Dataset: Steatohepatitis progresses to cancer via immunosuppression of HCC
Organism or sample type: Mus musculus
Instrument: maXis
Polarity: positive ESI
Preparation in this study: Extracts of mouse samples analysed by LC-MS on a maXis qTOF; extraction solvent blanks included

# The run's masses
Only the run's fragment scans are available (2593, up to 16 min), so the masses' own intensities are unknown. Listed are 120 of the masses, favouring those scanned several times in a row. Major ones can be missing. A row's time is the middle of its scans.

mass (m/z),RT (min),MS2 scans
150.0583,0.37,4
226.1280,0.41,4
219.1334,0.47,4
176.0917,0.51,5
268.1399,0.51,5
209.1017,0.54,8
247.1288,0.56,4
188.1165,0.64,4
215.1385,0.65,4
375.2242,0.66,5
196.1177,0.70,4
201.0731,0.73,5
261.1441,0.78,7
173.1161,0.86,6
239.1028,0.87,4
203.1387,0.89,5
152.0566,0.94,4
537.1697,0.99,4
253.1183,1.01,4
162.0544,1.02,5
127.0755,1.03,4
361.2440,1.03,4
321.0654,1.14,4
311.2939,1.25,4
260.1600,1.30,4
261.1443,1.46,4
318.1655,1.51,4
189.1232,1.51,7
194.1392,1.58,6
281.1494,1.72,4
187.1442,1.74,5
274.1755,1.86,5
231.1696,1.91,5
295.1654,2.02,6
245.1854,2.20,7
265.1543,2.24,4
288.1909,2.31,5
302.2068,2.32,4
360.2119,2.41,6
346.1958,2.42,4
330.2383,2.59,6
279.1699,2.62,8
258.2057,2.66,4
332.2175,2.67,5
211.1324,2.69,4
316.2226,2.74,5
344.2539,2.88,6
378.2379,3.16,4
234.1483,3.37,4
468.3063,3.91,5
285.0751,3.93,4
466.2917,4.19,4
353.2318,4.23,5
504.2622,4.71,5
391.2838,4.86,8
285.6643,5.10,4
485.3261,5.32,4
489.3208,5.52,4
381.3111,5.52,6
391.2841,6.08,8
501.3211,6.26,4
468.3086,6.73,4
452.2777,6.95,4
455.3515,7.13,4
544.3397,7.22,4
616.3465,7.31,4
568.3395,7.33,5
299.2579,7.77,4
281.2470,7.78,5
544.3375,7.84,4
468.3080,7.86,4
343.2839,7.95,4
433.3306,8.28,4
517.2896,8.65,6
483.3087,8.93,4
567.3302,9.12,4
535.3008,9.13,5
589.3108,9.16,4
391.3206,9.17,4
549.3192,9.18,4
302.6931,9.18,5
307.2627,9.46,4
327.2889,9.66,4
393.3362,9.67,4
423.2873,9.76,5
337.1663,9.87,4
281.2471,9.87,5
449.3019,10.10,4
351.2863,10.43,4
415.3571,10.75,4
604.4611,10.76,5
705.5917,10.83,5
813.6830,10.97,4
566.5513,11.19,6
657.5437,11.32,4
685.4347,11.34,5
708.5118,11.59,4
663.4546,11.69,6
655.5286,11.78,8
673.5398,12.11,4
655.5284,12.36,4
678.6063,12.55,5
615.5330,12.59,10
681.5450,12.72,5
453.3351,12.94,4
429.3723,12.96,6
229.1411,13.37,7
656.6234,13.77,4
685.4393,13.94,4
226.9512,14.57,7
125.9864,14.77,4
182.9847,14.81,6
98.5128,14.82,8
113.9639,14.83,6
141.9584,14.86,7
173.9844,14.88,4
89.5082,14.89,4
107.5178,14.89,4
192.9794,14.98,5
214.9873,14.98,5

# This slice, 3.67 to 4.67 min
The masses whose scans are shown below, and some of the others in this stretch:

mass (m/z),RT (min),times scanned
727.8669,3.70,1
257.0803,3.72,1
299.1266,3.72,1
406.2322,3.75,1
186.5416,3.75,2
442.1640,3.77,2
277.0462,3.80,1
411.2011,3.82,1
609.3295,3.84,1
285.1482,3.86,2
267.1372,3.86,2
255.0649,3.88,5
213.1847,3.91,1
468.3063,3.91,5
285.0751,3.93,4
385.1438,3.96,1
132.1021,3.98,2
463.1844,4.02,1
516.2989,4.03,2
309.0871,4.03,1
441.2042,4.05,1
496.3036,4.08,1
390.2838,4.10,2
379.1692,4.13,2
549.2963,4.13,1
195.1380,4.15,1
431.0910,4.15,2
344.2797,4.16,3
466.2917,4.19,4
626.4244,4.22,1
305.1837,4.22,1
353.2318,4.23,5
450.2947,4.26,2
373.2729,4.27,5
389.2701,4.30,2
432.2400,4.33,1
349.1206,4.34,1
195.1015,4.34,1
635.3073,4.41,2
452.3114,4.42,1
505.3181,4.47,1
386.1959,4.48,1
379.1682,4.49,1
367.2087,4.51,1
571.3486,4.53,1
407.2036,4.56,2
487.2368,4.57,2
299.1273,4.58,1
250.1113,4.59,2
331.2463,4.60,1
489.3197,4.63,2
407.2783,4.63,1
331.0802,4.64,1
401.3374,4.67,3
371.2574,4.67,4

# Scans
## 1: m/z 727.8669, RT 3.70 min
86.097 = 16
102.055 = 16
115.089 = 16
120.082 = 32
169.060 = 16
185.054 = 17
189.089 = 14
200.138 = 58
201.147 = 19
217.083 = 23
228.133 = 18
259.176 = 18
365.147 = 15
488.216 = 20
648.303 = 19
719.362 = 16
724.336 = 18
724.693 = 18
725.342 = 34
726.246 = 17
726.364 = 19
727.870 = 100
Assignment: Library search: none. No formula scored well. Low-mass fragments fit 169.060 C7H9N2O3+, 102.055 C4H8NO2+, 86.097 C5H12N+.

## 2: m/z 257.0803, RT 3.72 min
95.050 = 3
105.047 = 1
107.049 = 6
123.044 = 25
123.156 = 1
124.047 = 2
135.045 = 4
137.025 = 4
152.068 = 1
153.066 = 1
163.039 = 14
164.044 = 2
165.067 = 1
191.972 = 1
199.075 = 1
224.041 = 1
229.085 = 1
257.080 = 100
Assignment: Ion C15H13O4+, likely [M+H]+ of C15H12O4; structure open. A better scan would help confirm this.
Chance of each structure for C15H12O4 [M+H]+: 18% Dihydrodaidzein, O=C1c2ccc(O)cc2OCC1c1ccc(O)cc1; 4% 5-hydroxy-3-(4-hydroxyphenyl)-2,3-dihydrochromen-4-one, O=C1c2c(O)cccc2OCC1c1ccc(O)cc1; 4% 6-hydroxy-3-(4-hydroxyphenyl)-2,3-dihydrochromen-4-one, O=C1c2cc(O)ccc2OCC1c1ccc(O)cc1; 74% other
Peak assignments: 95.050 = C6H7O+; 107.049 = C7H7O+; 123.044 = C7H7O2+; 163.039 = C9H7O3+ loss of C6H6O; 229.085 = C14H13O3+ loss of CO; 257.080 = C15H13O4+ (precursor)

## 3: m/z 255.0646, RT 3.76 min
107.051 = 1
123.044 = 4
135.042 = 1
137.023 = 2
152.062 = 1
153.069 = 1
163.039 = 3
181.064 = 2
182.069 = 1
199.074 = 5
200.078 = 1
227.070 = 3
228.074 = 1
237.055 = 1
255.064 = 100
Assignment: Ion C15H11O4+, likely [M+H]+ of C15H10O4; structure open.
Chance of each structure for C15H10O4 [M+H]+: 21% Hispidol, O=C1C(=Cc2ccc(O)cc2)Oc2cc(O)ccc21; 6% Daidzein, O=c1c(-c2ccc(O)cc2)coc2cc(O)ccc12; 73% other
Peak assignments: 123.044 = C7H7O2+; 137.023 = C7H5O3+; 152.062 = C12H8+•; 153.069 = C12H9+; 163.039 = C9H7O3+ loss of C6H4O; 181.064 = C13H9O+ loss of C2H2O3; 199.074 = C13H11O2+ loss of C2O2; 227.070 = C14H11O3+ loss of CO; 237.055 = C15H9O3+ loss of H2O; 255.064 = C15H11O4+ (precursor)

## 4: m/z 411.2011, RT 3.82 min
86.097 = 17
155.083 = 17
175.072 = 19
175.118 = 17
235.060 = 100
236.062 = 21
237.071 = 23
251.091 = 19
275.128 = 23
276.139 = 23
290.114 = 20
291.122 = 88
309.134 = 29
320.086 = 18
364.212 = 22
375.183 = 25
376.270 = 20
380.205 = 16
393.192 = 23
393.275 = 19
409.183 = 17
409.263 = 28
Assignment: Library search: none. Candidate ion formulas, none certain: C22H27N4O4+ 0.08. Low-mass fragments fit 86.097 C5H12N+.

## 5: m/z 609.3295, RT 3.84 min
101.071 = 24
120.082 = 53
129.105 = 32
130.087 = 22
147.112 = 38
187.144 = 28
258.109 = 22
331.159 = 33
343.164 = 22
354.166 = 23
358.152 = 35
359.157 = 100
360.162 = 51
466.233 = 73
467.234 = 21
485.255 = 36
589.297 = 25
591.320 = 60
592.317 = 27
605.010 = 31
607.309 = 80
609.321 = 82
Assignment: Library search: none. No formula scored well. Mass differences fit H2O to 591.320. Low-mass fragments fit 147.112 C6H15N2O2+, 130.087 C6H12NO2+, 101.071 C4H9N2O+.

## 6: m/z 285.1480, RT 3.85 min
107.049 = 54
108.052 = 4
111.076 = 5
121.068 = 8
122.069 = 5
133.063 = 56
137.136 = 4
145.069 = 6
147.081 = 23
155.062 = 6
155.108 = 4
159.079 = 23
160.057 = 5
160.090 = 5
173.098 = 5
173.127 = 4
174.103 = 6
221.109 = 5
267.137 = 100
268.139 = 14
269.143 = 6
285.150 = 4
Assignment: The ion is C18H21O3+.
Peak assignments: 107.049 = C7H7O+; 147.081 = C10H11O+; 267.137 = C18H19O2+ loss of H2O; 285.150 = C18H21O3+ (precursor)

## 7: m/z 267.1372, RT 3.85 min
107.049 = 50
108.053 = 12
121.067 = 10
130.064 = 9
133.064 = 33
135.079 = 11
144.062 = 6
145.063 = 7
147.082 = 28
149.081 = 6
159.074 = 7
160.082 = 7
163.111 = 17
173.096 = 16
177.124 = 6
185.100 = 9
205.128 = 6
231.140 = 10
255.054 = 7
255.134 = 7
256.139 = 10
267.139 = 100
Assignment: The ion is C18H19O2+.

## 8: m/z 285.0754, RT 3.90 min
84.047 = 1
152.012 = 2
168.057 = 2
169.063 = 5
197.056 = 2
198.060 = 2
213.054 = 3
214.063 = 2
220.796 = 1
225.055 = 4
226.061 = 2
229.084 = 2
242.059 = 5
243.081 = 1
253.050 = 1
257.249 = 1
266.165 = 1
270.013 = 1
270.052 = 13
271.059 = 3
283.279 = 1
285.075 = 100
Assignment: The ion is C16H13O5+.
Chance of each structure for C16H12O5 [M+H]+: 7% biochanin A, COc1ccc(-c2coc3cc(O)cc(O)c3c2=O)cc1; 6% Glycitein, COc1cc2c(=O)c(-c3ccc(O)cc3)coc2cc1O; 87% other
Peak assignments: 168.057 = C12H8O+•; 213.054 = C13H9O3+ loss of C3H4O2; 214.063 = C13H10O3+•; 225.055 = C14H9O3+ loss of C2H4O2; 253.050 = C15H9O4+ loss of CH4O; 270.052 = C15H10O5+•; 271.059 = C15H11O5+ loss of CH2; 285.075 = C16H13O5+ (precursor)

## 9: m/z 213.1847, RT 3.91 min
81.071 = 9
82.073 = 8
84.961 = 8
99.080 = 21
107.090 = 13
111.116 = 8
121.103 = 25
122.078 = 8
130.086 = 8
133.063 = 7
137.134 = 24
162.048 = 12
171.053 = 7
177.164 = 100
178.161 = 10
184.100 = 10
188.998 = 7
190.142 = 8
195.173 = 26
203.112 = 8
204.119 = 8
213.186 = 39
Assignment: Ion C13H25O2+, likely [M+H]+ of C13H24O2; structure open.
Peak assignments: 81.071 = C6H9+; 99.080 = C6H11O+; 111.116 = C8H15+; 177.164 = C13H21+ loss of 2 H2O; 195.173 = C13H23O+ loss of H2O; 213.186 = C13H25O2+ (precursor)

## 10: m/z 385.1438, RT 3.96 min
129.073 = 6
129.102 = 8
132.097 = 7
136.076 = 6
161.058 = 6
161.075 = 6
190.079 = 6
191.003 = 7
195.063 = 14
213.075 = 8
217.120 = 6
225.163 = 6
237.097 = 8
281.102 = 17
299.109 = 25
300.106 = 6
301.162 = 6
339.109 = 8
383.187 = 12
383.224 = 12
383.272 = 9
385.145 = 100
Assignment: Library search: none. No formula scored well. Low-mass fragments fit 136.076 C8H10NO+, 129.102 C6H13N2O+.

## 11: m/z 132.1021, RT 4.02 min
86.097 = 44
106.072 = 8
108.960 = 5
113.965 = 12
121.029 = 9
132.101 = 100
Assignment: Ion C6H14NO2+, likely [M+H]+ of C6H13NO2; structure open. Class: Carboxylic acids and derivatives.
Peak assignments: 86.097 = C5H12N+ loss of CH2O2; 132.101 = C6H14NO2+ (precursor)

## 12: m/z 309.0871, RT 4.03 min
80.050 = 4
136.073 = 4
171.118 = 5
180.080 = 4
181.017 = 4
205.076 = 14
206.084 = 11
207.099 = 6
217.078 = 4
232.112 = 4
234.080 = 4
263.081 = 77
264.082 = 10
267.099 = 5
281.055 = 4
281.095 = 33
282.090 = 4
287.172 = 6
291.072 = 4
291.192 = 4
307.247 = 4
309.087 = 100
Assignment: Ion C17H13N2O4+, likely [M+H]+ of C17H12N2O4; structure open.
Chance of each structure for C17H12N2O4 [M+H]+: 47% Flazin, O=C(O)c1cc2c([nH]c3ccccc32)c(-c2ccc(CO)o2)n1; 53% other
Peak assignments: 80.050 = C5H6N+; 180.080 = C13H10N+; 205.076 = C14H9N2+; 206.084 = C14H10N2+•; 263.081 = C16H11N2O2+ loss of CH2O2; 281.055 = C15H9N2O4+ loss of C2H4; 309.087 = C17H13N2O4+ (precursor)

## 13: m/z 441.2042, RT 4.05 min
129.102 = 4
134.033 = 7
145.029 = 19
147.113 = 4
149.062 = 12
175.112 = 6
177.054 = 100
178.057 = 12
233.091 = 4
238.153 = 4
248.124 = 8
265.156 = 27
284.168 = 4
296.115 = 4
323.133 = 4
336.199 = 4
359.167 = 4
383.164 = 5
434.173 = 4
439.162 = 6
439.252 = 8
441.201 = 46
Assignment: [M+H]+ of C24H28N2O6; a weak lead is Diferuloyl putrescine, COc1cc(C=CC(=O)NCCCCNC(=O)C=Cc2ccc(O)c(OC)c2)ccc1O or something close to it. A better scan would help confirm this.
Chance of each structure for C24H28N2O6 [M+H]+: 35% Diferuloyl putrescine, COc1cc(C=CC(=O)NCCCCNC(=O)C=Cc2ccc(O)c(OC)c2)ccc1O; 10% COc1ccc(C=CC(=O)NCCCCNC(=O)C=Cc2ccc(OC)c(O)c2)cc1O; 3% COc1cc(C=CC(=O)N(CCCCN)C(=O)C=Cc2ccc(O)c(OC)c2)ccc1O; 3% COc1cc(C=CC(=O)NCCCCNC(=O)C=Cc2cccc(O)c2OC)ccc1O; 49% other
Peak assignments: 129.102 = C6H13N2O+; 147.113 = C6H15N2O2+; 175.112 = C12H15O+; 177.054 = C10H9O3+; 233.091 = C12H13N2O3+; 441.201 = C24H29N2O6+ (precursor)

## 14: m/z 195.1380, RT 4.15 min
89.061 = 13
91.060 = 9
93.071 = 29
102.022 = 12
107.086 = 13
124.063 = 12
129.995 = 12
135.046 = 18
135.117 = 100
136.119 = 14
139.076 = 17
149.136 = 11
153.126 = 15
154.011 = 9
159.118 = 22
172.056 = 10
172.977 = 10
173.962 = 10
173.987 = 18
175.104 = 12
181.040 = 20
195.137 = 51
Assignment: The ion is C12H19O2+.

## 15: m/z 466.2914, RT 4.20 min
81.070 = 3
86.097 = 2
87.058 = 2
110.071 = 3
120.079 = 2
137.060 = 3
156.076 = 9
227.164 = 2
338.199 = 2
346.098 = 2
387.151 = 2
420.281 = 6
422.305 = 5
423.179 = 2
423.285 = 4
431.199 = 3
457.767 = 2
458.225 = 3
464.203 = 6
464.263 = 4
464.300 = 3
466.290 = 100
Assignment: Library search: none. No formula scored well. Mass differences fit HNCO to 423.285. Low-mass fragments fit 156.076 C6H10N3O2+, 110.071 C5H8N3+, 86.097 C5H12N+, 81.070 C6H9+.

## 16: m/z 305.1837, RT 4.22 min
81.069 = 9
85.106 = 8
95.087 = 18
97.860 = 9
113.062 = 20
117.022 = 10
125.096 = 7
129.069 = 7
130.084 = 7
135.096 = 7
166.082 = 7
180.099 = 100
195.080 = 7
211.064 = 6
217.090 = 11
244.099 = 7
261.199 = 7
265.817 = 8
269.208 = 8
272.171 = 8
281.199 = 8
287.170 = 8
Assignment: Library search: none. No formula scored well. Low-mass fragments fit 129.069 C10H9+, 81.069 C6H9+.

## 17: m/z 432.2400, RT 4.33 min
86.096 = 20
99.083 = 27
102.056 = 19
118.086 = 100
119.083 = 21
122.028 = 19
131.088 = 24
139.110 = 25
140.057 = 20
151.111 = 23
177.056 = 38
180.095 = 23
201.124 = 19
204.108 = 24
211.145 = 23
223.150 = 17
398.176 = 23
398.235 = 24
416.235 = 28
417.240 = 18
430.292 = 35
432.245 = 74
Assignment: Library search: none. No formula scored well. Low-mass fragments fit 118.086 C5H12NO2+, 86.096 C5H12N+.

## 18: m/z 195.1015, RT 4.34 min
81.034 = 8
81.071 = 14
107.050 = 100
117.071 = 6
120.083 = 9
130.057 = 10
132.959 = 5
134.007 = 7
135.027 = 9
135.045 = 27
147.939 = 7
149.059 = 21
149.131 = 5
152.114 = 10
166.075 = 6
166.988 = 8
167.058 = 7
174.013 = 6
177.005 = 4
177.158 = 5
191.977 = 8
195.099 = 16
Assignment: Ion C11H15O3+, likely [M+H]+ of C11H14O3; structure open.
Peak assignments: 81.034 = C5H5O+; 107.050 = C7H7O+ loss of C4H8O2; 117.071 = C9H9+ loss of C2H6O3; 135.045 = C8H7O2+ loss of C3H8O; 149.059 = C9H9O2+ loss of C2H6O

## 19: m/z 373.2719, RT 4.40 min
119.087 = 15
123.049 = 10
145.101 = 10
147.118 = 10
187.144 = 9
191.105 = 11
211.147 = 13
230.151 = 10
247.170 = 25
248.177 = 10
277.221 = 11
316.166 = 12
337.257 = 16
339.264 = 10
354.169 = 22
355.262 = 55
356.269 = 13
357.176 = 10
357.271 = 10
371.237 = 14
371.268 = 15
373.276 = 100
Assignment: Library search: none. No formula scored well. Mass differences fit H2O to 355.262. Low-mass fragments fit 145.101 C11H13+.

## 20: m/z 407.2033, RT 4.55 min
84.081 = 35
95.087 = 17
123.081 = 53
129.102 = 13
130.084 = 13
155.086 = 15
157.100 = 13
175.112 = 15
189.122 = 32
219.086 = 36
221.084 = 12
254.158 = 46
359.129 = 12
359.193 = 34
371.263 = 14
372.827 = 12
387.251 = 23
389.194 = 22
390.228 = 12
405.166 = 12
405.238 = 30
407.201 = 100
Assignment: Best ion formula, uncertain: C18H35N2O4S2+. A better scan would help confirm this.

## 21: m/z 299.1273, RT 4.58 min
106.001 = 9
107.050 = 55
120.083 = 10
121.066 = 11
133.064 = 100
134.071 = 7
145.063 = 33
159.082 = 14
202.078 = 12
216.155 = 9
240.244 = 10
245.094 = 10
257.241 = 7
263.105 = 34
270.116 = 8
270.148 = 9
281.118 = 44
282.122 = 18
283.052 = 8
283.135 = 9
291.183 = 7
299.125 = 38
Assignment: [M+H]+ of C18H18O4; best candidate, uncertain: Enterolactone, O=C1OCC(Cc2cccc(O)c2)C1Cc1cccc(O)c1.
Chance of each structure for C18H18O4 [M+H]+: 58% Enterolactone, O=C1OCC(Cc2cccc(O)c2)C1Cc1cccc(O)c1; 6% 3,4-bis[(4-hydroxyphenyl)methyl]oxolan-2-one, O=C1OCC(Cc2ccc(O)cc2)C1Cc1ccc(O)cc1; 36% other
Peak assignments: 107.050 = C7H7O+; 133.064 = C9H9O+; 202.078 = C16H10+•; 281.118 = C18H17O3+ loss of H2O; 299.125 = C18H19O4+ (precursor)

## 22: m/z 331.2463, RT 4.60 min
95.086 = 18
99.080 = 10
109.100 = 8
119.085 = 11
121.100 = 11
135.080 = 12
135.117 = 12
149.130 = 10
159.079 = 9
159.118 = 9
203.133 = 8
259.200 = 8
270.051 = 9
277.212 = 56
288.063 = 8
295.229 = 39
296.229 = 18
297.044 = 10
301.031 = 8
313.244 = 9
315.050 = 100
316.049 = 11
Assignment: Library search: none. No formula scored well. Low-mass fragments fit 135.117 C10H15+, 99.080 C6H11O+, 95.086 C7H11+.

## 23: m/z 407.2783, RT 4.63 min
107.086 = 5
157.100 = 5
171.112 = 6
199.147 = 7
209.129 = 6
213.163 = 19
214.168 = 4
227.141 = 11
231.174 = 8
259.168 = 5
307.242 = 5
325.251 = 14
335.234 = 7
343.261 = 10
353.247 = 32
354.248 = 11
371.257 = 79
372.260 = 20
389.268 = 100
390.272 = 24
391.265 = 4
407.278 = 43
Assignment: Tentative: 3-alpha-7-beta-12-keto (C24H38O5, [M+H]+), CC(CCC(=O)O)C1CCC2C3C(O)CC4CC(O)CCC4(C)C3CC(=O)C12C, or a close isomer.
Peak assignments: 107.086 = C8H11+; 157.100 = C12H13+; 199.147 = C15H19+; 213.163 = C16H21+; 231.174 = C16H23O+; 307.242 = C23H31+; 325.251 = C23H33O+; 343.261 = C23H35O2+ loss of CH2O2 + H2O; 353.247 = C24H33O2+ loss of 3 H2O; 371.257 = C24H35O3+ loss of 2 H2O; 389.268 = C24H37O4+ loss of H2O; 407.278 = C24H39O5+ (precursor)

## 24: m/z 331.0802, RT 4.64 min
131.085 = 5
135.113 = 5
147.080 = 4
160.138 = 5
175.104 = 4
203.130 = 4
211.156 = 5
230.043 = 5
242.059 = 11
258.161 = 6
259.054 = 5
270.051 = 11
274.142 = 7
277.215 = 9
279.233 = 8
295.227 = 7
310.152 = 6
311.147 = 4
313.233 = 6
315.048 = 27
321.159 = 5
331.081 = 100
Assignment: Best ion formula, uncertain: C17H15O7+.

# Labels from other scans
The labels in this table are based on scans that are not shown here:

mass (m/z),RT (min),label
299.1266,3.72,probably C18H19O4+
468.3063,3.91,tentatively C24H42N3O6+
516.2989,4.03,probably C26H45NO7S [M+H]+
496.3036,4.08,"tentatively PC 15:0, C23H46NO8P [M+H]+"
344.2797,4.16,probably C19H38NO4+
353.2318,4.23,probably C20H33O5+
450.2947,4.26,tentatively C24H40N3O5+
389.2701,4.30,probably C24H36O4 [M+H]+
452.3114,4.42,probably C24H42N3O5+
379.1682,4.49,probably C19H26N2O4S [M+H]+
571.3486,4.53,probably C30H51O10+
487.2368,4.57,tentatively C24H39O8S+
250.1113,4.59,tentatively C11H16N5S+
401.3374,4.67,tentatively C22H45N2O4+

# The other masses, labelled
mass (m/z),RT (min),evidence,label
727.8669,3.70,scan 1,unknown
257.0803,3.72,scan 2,probably C15H12O4 [M+H]+
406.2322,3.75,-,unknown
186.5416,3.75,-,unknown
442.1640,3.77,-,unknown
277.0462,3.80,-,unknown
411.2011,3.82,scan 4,unknown
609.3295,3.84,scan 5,unknown
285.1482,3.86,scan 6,C18H21O3+
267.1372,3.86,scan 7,probably C18H19O2+
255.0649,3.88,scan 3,probably C15H10O4 [M+H]+
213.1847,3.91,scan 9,probably C13H24O2 [M+H]+
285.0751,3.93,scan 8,C16H13O5+
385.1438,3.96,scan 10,unknown
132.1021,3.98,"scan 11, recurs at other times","probably C6H13NO2 [M+H]+ (perhaps background, or a peak's tail)"
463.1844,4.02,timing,probably [M+Na]+ of the molecule that gives 441.2042 (tentatively Diferuloyl putrescine or an isomer)
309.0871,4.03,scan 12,probably C17H12N2O4 [M+H]+
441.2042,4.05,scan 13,"tentatively Diferuloyl putrescine or an isomer, C24H28N2O6 [M+H]+"
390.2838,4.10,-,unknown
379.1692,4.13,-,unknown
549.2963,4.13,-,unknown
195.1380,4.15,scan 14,probably C12H19O2+
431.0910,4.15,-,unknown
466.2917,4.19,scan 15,unknown
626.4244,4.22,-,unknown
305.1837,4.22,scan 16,unknown
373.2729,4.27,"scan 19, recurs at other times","unknown (perhaps background, or a peak's tail)"
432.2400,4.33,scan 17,unknown
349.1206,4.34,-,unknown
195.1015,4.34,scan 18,probably C11H14O3 [M+H]+
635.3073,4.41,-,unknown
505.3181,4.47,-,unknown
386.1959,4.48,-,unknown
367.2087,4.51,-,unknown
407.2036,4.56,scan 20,tentatively C18H35N2O4S2+
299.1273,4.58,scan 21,"tentatively Enterolactone, C18H18O4 [M+H]+"
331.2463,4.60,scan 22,unknown
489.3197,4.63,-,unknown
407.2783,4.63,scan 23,"tentatively 3-alpha-7-beta-12-keto or an isomer, C24H38O5 [M+H]+"
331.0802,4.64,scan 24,tentatively C17H15O7+
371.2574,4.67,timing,probably [M+H-2H2O]+ of the molecule that gives 407.2783 (tentatively 3-alpha-7-beta-12-keto or an isomer)

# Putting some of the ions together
- At 4.05 min, 2 masses probably come from one molecule, tentatively Diferuloyl putrescine or an isomer (C24H28N2O6): 441.2042 [M+H]+ and 463.1844 [M+Na]+.
- At 4.63 min, 2 masses probably come from one molecule, tentatively 3-alpha-7-beta-12-keto or an isomer (C24H38O5): 407.2783 [M+H]+ and 371.2574 [M+H-2H2O]+.